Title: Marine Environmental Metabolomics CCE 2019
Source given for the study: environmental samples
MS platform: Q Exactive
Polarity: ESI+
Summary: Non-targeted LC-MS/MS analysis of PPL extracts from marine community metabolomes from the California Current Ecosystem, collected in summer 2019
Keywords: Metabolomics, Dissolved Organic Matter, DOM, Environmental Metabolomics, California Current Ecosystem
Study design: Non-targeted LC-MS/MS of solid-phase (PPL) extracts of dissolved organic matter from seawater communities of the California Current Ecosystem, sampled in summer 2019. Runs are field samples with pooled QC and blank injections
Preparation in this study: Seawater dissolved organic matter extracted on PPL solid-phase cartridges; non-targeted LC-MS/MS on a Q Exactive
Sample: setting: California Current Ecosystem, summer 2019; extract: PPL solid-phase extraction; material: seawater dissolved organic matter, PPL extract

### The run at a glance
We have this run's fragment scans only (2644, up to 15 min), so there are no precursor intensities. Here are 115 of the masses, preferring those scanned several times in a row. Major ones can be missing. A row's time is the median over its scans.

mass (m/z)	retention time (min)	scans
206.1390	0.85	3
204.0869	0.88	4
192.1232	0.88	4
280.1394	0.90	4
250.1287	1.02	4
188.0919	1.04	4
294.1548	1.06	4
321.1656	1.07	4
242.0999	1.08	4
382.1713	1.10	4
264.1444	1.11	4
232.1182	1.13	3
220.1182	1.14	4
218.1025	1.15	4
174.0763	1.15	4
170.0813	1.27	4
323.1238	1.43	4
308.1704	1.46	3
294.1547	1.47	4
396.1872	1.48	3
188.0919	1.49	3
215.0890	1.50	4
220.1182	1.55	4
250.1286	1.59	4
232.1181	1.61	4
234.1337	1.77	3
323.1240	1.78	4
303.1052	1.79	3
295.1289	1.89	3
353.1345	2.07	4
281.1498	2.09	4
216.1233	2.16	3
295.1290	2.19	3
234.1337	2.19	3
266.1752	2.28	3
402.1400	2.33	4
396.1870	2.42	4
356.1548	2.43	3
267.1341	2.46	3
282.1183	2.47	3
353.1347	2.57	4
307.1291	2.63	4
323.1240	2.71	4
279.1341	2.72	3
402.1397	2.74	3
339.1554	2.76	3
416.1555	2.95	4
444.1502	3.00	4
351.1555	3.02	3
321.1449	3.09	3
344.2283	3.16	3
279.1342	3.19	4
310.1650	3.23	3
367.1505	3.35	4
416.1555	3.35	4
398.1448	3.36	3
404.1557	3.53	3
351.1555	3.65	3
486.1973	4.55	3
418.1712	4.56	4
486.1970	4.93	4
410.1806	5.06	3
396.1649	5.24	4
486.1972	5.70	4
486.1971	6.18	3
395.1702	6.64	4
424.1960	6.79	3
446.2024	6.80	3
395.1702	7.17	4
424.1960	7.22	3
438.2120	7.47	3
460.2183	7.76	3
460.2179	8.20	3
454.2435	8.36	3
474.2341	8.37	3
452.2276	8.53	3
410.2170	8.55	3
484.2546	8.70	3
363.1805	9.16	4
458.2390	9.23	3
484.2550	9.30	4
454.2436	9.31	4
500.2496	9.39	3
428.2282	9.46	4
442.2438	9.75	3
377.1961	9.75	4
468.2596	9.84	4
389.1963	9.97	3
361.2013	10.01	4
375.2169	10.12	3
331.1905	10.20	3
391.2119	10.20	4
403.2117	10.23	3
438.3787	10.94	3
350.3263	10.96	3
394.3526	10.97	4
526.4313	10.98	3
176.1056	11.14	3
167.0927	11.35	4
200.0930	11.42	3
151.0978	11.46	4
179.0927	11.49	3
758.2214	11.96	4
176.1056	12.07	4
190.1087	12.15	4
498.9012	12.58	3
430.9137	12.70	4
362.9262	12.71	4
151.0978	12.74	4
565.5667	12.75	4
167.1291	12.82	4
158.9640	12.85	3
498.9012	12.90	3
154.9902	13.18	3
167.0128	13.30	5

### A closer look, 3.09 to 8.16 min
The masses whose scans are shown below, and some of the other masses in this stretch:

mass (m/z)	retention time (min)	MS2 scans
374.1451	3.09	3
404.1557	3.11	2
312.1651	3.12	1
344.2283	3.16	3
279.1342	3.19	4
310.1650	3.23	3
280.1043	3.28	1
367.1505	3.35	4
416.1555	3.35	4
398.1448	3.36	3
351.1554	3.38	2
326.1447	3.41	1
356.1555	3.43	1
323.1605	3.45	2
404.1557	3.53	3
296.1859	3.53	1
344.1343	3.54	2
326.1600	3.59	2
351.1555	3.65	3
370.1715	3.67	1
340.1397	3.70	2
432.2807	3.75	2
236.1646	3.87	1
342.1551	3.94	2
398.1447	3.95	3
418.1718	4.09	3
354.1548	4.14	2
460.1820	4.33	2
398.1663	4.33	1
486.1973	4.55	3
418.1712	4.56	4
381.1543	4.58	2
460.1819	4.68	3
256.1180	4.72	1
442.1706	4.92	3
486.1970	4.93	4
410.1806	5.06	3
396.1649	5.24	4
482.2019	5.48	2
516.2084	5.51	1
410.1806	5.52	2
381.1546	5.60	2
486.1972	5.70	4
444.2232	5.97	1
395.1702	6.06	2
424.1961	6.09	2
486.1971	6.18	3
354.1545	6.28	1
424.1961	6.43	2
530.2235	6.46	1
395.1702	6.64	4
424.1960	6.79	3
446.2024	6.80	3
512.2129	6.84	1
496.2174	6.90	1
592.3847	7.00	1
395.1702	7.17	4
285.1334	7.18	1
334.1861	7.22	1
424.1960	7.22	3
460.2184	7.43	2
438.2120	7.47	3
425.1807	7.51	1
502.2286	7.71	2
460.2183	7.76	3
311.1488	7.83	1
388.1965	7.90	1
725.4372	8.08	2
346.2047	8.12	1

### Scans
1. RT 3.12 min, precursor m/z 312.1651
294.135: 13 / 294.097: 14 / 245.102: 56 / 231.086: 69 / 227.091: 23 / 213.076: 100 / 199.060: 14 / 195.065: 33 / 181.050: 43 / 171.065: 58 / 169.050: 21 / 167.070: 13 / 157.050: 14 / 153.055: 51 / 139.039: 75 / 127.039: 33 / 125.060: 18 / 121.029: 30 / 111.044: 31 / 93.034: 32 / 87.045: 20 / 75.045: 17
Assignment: Ion C12H26NO8+, likely [M+NH4]+ of C12H22O8; structure open.
Peak assignments: 75.045: C3H7O2+; 87.045: C4H7O2+; 93.034: C6H5O+; 111.044: C6H7O2+; 121.029: C7H5O2+; 125.060: C7H9O2+; 127.039: C6H7O3+; 139.039: C7H7O3+; 153.055: C8H9O3+; 157.050: C7H9O4+; 167.070: C9H11O3+; 169.050: C8H9O4+; 171.065: C8H11O4+; 181.050: C9H9O4+; 195.065: C10H11O4+; 199.060: C9H11O5+; 213.076: C10H13O5+; 227.091: C11H15O5+; 231.086: C10H15O6+; 245.102: C11H17O6+

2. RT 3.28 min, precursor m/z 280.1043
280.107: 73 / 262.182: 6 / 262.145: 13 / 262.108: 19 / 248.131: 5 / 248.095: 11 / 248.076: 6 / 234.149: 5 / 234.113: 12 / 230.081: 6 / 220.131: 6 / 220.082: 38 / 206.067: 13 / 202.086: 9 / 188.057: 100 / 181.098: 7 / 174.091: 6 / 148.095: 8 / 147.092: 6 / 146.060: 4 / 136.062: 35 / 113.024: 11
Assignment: Ion C11H14N5O4+, likely [M+H]+ of C11H13N5O4; structure open.
Chance of each structure for C11H13N5O4 [M+H]+: COC(=O)CC(Nc1ncnc2nc[nH]c12)C(=O)OC (in silico), p=0.17; something else, p=0.83
Peak assignments: 113.024: C5H5O3+; 136.062: C5H6N5+; 146.060: C9H8NO+; 147.092: C9H11N2+; 181.098: C9H13N2O2+ loss of C2HN3O2; 188.057: C8H6N5O+ loss of C3H8O3; 280.107: C11H14N5O4+ (precursor)

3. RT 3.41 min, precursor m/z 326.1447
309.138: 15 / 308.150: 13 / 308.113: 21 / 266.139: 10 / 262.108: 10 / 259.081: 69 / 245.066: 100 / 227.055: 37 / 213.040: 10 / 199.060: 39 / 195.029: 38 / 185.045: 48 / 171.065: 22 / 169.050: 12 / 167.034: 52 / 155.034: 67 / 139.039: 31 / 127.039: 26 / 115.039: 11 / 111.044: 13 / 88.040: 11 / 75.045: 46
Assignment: Ion C12H24NO9+, likely [M+NH4]+ of C12H20O9; structure open.
Peak assignments: 75.045: C3H7O2+; 111.044: C6H7O2+; 115.039: C5H7O3+; 127.039: C6H7O3+; 139.039: C7H7O3+; 155.034: C7H7O4+; 167.034: C8H7O4+; 169.050: C8H9O4+; 171.065: C8H11O4+; 195.029: C9H7O5+; 199.060: C9H11O5+; 213.040: C9H9O6+; 227.055: C10H11O6+; 245.066: C10H13O7+; 259.081: C11H15O7+

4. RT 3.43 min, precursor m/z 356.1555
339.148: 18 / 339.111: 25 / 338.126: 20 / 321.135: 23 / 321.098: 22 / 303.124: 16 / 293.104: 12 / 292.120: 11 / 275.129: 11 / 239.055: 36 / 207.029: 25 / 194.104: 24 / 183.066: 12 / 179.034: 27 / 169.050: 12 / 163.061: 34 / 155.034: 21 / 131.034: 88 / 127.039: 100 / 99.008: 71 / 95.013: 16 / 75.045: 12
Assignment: The ion is C13H26NO10+.
Peak assignments: 75.045: C3H7O2+; 95.013: C5H3O2+; 99.008: C4H3O3+; 127.039: C6H7O3+; 131.034: C5H7O4+; 155.034: C7H7O4+; 163.061: C6H11O5+; 169.050: C8H9O4+; 179.034: C9H7O4+; 183.066: C9H11O4+; 194.104: C7H16NO5+; 239.055: C11H11O6+

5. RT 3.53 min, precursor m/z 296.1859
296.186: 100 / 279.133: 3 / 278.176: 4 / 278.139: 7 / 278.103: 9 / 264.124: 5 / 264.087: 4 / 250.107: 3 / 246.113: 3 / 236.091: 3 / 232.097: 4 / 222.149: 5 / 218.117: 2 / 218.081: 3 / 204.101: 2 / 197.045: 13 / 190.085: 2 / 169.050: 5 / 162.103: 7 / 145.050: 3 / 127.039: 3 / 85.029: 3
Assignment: Losses from the precursor: H2O to 278.176. By mass alone: 162.103 C9H12N3+, 127.039 C6H7O3+, 85.029 C4H5O2+.

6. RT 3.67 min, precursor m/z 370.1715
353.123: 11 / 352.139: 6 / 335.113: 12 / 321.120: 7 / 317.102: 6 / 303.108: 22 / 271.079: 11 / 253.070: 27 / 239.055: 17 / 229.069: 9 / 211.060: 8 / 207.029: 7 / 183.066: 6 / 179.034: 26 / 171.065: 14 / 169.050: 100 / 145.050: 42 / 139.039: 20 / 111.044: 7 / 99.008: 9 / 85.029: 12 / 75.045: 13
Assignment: Ion C14H28NO10+, likely [M+NH4]+ of C14H24O10; structure open.
Peak assignments: 75.045: C3H7O2+; 85.029: C4H5O2+; 99.008: C4H3O3+; 111.044: C6H7O2+; 139.039: C7H7O3+; 145.050: C6H9O4+; 169.050: C8H9O4+; 171.065: C8H11O4+; 179.034: C9H7O4+; 183.066: C9H11O4+; 239.055: C11H11O6+; 303.108: C13H19O8+; 321.120: C13H21O9+

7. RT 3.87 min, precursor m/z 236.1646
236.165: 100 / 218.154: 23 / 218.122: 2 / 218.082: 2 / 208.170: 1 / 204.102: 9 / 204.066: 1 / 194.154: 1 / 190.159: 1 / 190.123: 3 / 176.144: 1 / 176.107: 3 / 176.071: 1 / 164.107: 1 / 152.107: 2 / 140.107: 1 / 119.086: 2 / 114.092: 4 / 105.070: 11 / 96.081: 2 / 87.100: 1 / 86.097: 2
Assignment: The ion is C14H22NO2+.
Peak assignments: 86.097: C5H12N+; 96.081: C6H10N+; 105.070: C8H9+; 114.092: C6H12NO+; 119.086: C9H11+; 140.107: C8H14NO+ loss of C6H8O; 152.107: C9H14NO+ loss of C5H8O; 164.107: C10H14NO+ loss of C4H8O; 176.107: C11H14NO+ loss of C3H8O; 176.144: C12H18N+ loss of C2H4O2; 190.123: C12H16NO+ loss of C2H6O; 190.159: C13H20N+ loss of CH2O2; 194.154: C12H20NO+ loss of C2H2O; 208.170: C13H22NO+ loss of CO; 218.154: C14H20NO+ loss of H2O; 236.165: C14H22NO2+ (precursor)

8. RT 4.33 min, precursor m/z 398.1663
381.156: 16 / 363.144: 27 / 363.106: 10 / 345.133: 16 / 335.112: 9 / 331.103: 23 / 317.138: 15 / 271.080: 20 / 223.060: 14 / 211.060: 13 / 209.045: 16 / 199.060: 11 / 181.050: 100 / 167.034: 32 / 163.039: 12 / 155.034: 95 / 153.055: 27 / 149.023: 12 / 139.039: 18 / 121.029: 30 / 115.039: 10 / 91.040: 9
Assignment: Ion C15H28NO11+, likely [M+NH4]+ of C15H24O11; structure open.
Peak assignments: 91.040: C3H7O3+; 115.039: C5H7O3+; 121.029: C7H5O2+; 139.039: C7H7O3+; 149.023: C8H5O3+; 153.055: C8H9O3+; 155.034: C7H7O4+; 163.039: C9H7O3+; 167.034: C8H7O4+; 181.050: C9H9O4+; 199.060: C9H11O5+; 209.045: C10H9O5+; 331.103: C14H19O9+

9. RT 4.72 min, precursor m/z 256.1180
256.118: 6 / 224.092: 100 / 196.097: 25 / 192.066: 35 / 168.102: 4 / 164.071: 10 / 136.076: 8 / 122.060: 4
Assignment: Ion C12H18NO5+, likely [M+H]+ of C12H17NO5; structure open.
Chance of each structure for C12H17NO5 [M+H]+: COC(=O)CCC1(C)C=C(CC(=O)OC)NC1=O, p=0.08; COC(=O)C=C1CNC(=O)C1(C)CCC(=O)OC, p=0.06; COC(=O)CCC1C(=O)NC2(C)OC(=O)CC12C, p=0.04; something else, p=0.82
Peak assignments: 136.076: C8H10NO+; 164.071: C9H10NO2+ loss of C3H8O3; 192.066: C10H10NO3+; 196.097: C10H14NO3+ loss of C2H4O2; 224.092: C11H14NO4+ loss of CH4O; 256.118: C12H18NO5+ (precursor)

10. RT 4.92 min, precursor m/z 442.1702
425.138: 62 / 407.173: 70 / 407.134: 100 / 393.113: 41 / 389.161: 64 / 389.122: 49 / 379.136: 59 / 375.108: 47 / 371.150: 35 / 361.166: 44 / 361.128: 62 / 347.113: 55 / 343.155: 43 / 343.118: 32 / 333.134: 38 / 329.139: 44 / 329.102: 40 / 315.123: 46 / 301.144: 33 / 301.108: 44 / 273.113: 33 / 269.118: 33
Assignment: Ion C20H28NO10+, likely [M+NH4]+ of C20H24O10; structure open.
Peak assignments: 269.118: C17H17O3+; 273.113: C16H17O4+; 301.108: C17H17O5+; 301.144: C18H21O4+; 315.123: C18H19O5+; 329.102: C18H17O6+; 329.139: C19H21O5+; 333.134: C18H21O6+; 343.118: C19H19O6+; 347.113: C18H19O7+; 361.128: C19H21O7+; 375.108: C19H19O8+; 407.134: C20H23O9+ loss of H2O + NH3

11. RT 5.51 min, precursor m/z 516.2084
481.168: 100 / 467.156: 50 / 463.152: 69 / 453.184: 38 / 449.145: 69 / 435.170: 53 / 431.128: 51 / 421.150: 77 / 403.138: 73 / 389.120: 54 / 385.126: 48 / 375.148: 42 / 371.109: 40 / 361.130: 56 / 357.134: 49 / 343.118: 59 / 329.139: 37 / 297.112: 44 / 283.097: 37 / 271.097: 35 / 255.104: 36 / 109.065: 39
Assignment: Ion formula probably C23H34NO12+.

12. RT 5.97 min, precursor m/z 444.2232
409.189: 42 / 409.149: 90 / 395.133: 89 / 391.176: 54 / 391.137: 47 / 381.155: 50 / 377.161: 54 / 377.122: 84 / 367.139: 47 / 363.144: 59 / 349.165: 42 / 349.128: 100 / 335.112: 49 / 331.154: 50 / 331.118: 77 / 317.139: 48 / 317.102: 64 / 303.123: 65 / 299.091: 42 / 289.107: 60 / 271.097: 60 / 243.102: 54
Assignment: Ion C21H34NO9+, likely [M+NH4]+ of C21H30O9; structure open.

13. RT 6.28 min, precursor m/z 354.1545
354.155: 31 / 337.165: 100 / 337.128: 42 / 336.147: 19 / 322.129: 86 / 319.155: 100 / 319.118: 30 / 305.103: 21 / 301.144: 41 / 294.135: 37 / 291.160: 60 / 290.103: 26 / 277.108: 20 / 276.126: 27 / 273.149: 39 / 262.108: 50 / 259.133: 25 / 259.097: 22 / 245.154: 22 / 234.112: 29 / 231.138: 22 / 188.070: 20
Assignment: Ion C17H24NO7+, likely [M+H]+ of C17H23NO7; structure open.
Peak assignments: 231.138: C15H19O2+; 245.154: C16H21O2+; 259.097: C15H15O4+; 259.133: C16H19O3+ loss of CH5NO4; 262.108: C14H16NO4+ loss of C3H8O3; 277.108: C15H17O5+ loss of C2H7NO2; 290.103: C15H16NO5+; 294.135: C15H20NO5+ loss of C2H4O2; 305.103: C16H17O6+; 319.118: C17H19O6+ loss of H2O + NH3; 322.129: C16H20NO6+ loss of CH4O; 336.147: C17H22NO6+ loss of H2O; 354.155: C17H24NO7+ (precursor)

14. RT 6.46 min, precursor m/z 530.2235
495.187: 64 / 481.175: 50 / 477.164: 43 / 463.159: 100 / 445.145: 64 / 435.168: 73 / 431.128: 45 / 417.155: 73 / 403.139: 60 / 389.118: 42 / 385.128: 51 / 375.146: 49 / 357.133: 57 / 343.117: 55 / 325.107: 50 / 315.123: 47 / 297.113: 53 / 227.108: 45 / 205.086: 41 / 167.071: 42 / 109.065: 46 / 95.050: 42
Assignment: Ion formula probably C24H36NO12+.

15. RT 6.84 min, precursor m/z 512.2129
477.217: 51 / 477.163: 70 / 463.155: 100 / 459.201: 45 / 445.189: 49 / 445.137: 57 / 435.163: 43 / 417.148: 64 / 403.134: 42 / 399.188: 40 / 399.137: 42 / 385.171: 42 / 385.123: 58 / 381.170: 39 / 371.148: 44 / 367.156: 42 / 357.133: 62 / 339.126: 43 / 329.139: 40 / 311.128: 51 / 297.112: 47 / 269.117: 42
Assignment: Ion formula probably C24H34NO11+.

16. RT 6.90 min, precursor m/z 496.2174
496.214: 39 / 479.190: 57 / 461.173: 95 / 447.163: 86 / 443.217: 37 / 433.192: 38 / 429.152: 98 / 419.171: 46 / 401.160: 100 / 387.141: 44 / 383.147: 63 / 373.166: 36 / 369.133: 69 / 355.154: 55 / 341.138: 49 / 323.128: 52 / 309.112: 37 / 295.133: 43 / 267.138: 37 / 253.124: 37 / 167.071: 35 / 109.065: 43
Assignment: The ion is C24H34NO10+.
Peak assignments: 109.065: C7H9O+; 167.071: C9H11O3+; 253.124: C17H17O2+; 267.138: C18H19O2+; 355.154: C21H23O5+; 369.133: C21H21O6+; 373.166: C21H25O6+; 401.160: C22H25O7+; 419.171: C22H27O8+ loss of C2H7NO2; 443.217: C21H33NO9+•; 496.214: C24H34NO10+ (precursor)

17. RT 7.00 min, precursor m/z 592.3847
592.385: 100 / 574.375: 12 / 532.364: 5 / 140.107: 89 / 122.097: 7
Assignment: The ion is C33H54NO8+.
Peak assignments: 122.097: C8H12N+; 140.107: C8H14NO+; 532.364: C31H50NO6+ loss of C2H4O2; 574.375: C33H52NO7+ loss of H2O; 592.385: C33H54NO8+ (precursor)

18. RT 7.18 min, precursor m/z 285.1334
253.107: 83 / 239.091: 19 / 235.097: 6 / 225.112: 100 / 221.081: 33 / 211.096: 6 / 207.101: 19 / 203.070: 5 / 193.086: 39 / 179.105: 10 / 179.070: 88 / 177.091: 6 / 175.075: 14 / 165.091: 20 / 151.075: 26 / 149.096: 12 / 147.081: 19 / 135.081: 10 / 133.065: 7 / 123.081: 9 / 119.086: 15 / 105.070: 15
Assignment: Ion C14H21O6+, likely [M+H]+ of C14H20O6; structure open.
Peak assignments: 105.070: C8H9+; 119.086: C9H11+; 123.081: C8H11O+; 133.065: C9H9O+; 135.081: C9H11O+; 147.081: C10H11O+; 149.096: C10H13O+; 151.075: C9H11O2+; 165.091: C10H13O2+; 175.075: C11H11O2+; 177.091: C11H13O2+; 179.070: C10H11O3+; 193.086: C11H13O3+ loss of C3H8O3; 207.101: C12H15O3+ loss of C2H6O3; 221.081: C12H13O4+; 225.112: C12H17O4+ loss of C2H4O2; 235.097: C13H15O4+; 253.107: C13H17O5+ loss of CH4O

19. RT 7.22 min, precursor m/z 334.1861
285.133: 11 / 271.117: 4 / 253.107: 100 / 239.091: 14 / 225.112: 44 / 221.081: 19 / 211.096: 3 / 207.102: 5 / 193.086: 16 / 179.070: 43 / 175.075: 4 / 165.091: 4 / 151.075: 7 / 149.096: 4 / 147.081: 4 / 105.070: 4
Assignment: Ion C15H28NO7+, likely [M+NH4]+ of C15H24O7; structure open.
Peak assignments: 147.081: C10H11O+; 151.075: C9H11O2+; 179.070: C10H11O3+; 207.102: C12H15O3+; 221.081: C12H13O4+; 225.112: C12H17O4+; 239.091: C12H15O5+; 253.107: C13H17O5+; 285.133: C14H21O6+

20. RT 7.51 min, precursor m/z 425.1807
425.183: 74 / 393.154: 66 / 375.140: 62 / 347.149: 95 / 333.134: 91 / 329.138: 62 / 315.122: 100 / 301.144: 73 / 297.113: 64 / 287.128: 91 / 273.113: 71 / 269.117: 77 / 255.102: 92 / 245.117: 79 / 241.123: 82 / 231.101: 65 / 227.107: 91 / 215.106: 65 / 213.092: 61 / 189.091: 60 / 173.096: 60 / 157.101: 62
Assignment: The ion is C21H29O9+.
Peak assignments: 157.101: C12H13+; 173.096: C12H13O+; 213.092: C14H13O2+; 227.107: C15H15O2+; 231.101: C14H15O3+; 241.123: C16H17O2+; 273.113: C16H17O4+; 287.128: C17H19O4+; 297.113: C18H17O4+; 301.144: C18H21O4+; 333.134: C18H21O6+ loss of C3H8O3; 347.149: C19H23O6+ loss of C2H6O3; 425.183: C21H29O9+ (precursor)

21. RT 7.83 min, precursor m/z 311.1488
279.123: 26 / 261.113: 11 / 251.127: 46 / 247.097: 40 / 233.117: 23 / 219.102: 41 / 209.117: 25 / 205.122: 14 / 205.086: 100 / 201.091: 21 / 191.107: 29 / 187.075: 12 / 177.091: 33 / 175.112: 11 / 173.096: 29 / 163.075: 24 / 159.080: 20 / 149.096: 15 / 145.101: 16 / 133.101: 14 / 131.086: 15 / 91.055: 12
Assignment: Ion C16H23O6+, likely [M+H]+ of C16H22O6; structure open.
Chance of each structure for C16H22O6 [M+H]+: COC(=O)CCc1oc(CCCC(C)=O)c(C)c1C(=O)OC, p=0.15; trimethyl 6,7-dimethylidenecyclooctane-1,1,4-tricarboxylate, C=C1CC(C(=O)OC)CCC(C(=O)OC)(C(=O)OC)CC1=C, p=0.03; something else, p=0.82
Peak assignments: 91.055: C7H7+; 131.086: C10H11+; 133.101: C10H13+; 145.101: C11H13+; 149.096: C10H13O+; 159.080: C11H11O+; 163.075: C10H11O2+; 173.096: C12H13O+; 175.112: C12H15O+; 177.091: C11H13O2+; 191.107: C12H15O2+; 201.091: C13H13O2+; 205.086: C12H13O3+; 209.117: C12H17O3+; 219.102: C13H15O3+ loss of C3H8O3; 247.097: C14H15O4+; 261.113: C15H17O4+; 279.123: C15H19O5+ loss of CH4O

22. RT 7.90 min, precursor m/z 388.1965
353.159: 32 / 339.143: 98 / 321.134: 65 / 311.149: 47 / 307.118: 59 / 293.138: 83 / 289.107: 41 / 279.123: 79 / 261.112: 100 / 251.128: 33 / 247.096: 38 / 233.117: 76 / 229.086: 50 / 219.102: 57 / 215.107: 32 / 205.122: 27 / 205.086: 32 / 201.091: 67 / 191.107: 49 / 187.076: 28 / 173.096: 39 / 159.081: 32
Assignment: Ion C18H30NO8+, likely [M+NH4]+ of C18H26O8; structure open.
Peak assignments: 159.081: C11H11O+; 173.096: C12H13O+; 187.076: C12H11O2+; 191.107: C12H15O2+; 201.091: C13H13O2+; 205.086: C12H13O3+; 251.128: C14H19O4+; 261.112: C15H17O4+; 279.123: C15H19O5+; 289.107: C16H17O5+; 307.118: C16H19O6+; 311.149: C16H23O6+ loss of C2H7NO2; 321.134: C17H21O6+; 353.159: C18H25O7+ loss of H2O + NH3

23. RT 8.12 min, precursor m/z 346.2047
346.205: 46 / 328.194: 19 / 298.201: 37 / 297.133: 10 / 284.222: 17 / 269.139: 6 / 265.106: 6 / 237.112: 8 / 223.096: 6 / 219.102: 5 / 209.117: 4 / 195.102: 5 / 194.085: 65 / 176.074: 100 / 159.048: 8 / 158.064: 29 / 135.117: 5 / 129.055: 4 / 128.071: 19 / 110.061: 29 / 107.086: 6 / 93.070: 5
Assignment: Ion formula probably C17H32NO4S+.
Peak assignments: 93.070: C7H9+; 107.086: C8H11+; 110.061: C6H8NO+; 128.071: C6H10NO2+; 129.055: C6H9O3+; 135.117: C10H15+; 158.064: C7H12NOS+; 159.048: C7H11O2S+; 176.074: C7H14NO2S+; 194.085: C7H16NO3S+; 195.102: C11H15O3+; 284.222: C16H30NO3+ loss of CH2OS; 298.201: C16H28NO4+ loss of CH4S; 328.194: C17H30NO3S+ loss of H2O; 346.205: C17H32NO4S+ (precursor)

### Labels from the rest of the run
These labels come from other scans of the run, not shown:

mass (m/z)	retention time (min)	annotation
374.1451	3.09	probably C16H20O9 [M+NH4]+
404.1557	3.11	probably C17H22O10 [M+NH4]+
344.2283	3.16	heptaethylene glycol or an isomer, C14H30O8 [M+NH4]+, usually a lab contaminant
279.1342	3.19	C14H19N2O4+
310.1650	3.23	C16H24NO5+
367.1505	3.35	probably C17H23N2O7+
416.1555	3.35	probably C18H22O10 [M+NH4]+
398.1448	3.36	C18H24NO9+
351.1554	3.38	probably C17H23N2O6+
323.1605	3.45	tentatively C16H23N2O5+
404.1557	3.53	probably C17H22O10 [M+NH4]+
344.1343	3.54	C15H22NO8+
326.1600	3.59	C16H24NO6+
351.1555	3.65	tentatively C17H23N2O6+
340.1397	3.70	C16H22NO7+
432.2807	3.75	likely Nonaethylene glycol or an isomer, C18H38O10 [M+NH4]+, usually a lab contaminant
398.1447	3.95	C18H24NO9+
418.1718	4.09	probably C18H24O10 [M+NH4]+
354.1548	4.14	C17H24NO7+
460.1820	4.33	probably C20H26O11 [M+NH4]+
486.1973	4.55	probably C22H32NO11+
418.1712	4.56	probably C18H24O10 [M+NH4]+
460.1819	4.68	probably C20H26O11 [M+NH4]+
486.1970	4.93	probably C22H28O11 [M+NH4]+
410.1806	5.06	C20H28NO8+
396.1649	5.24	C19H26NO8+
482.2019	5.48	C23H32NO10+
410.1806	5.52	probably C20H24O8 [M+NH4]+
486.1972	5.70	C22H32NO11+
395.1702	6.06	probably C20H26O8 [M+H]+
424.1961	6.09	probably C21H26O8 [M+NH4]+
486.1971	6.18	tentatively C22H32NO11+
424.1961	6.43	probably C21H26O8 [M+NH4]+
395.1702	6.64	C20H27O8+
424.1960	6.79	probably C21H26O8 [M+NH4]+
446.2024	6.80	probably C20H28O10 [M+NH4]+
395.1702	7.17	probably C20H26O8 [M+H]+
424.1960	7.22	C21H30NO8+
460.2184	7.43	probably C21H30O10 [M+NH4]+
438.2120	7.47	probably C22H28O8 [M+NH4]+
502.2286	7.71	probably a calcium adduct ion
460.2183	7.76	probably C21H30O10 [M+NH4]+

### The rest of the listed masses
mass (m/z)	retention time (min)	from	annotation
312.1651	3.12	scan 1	probably C12H22O8 [M+NH4]+
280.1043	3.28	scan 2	probably C11H13N5O4 [M+H]+
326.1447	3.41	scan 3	probably C12H20O9 [M+NH4]+
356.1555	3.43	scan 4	C13H26NO10+
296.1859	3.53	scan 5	not assigned
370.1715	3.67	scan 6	probably C14H24O10 [M+NH4]+
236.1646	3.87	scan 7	C14H22NO2+
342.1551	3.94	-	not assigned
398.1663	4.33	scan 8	probably C15H24O11 [M+NH4]+
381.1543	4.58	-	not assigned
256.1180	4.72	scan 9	probably C12H17NO5 [M+H]+
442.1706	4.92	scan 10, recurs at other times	probably C20H24O10 [M+NH4]+ (perhaps background, or a peak's tail)
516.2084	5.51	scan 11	tentatively C23H34NO12+
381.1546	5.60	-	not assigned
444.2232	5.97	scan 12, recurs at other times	probably C21H30O9 [M+NH4]+ (perhaps background, or a peak's tail)
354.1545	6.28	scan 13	probably C17H23NO7 [M+H]+
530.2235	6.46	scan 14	tentatively C24H36NO12+
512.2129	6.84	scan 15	tentatively C24H34NO11+
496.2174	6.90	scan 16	C24H34NO10+
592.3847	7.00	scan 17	C33H54NO8+
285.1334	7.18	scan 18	probably C14H20O6 [M+H]+
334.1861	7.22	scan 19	probably C15H24O7 [M+NH4]+
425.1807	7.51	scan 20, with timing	probably [M+H-H2O]+ of the molecule that gives 460.2184 (C21H30O10)
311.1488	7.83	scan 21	probably C16H22O6 [M+H]+
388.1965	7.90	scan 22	probably C18H26O8 [M+NH4]+
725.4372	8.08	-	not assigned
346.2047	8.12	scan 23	tentatively C17H32NO4S+

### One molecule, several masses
- At 7.43 min, 2 masses probably come from one molecule, C21H30O10: 460.2184 [M+NH4]+ and 425.1807 [M+H-H2O]+.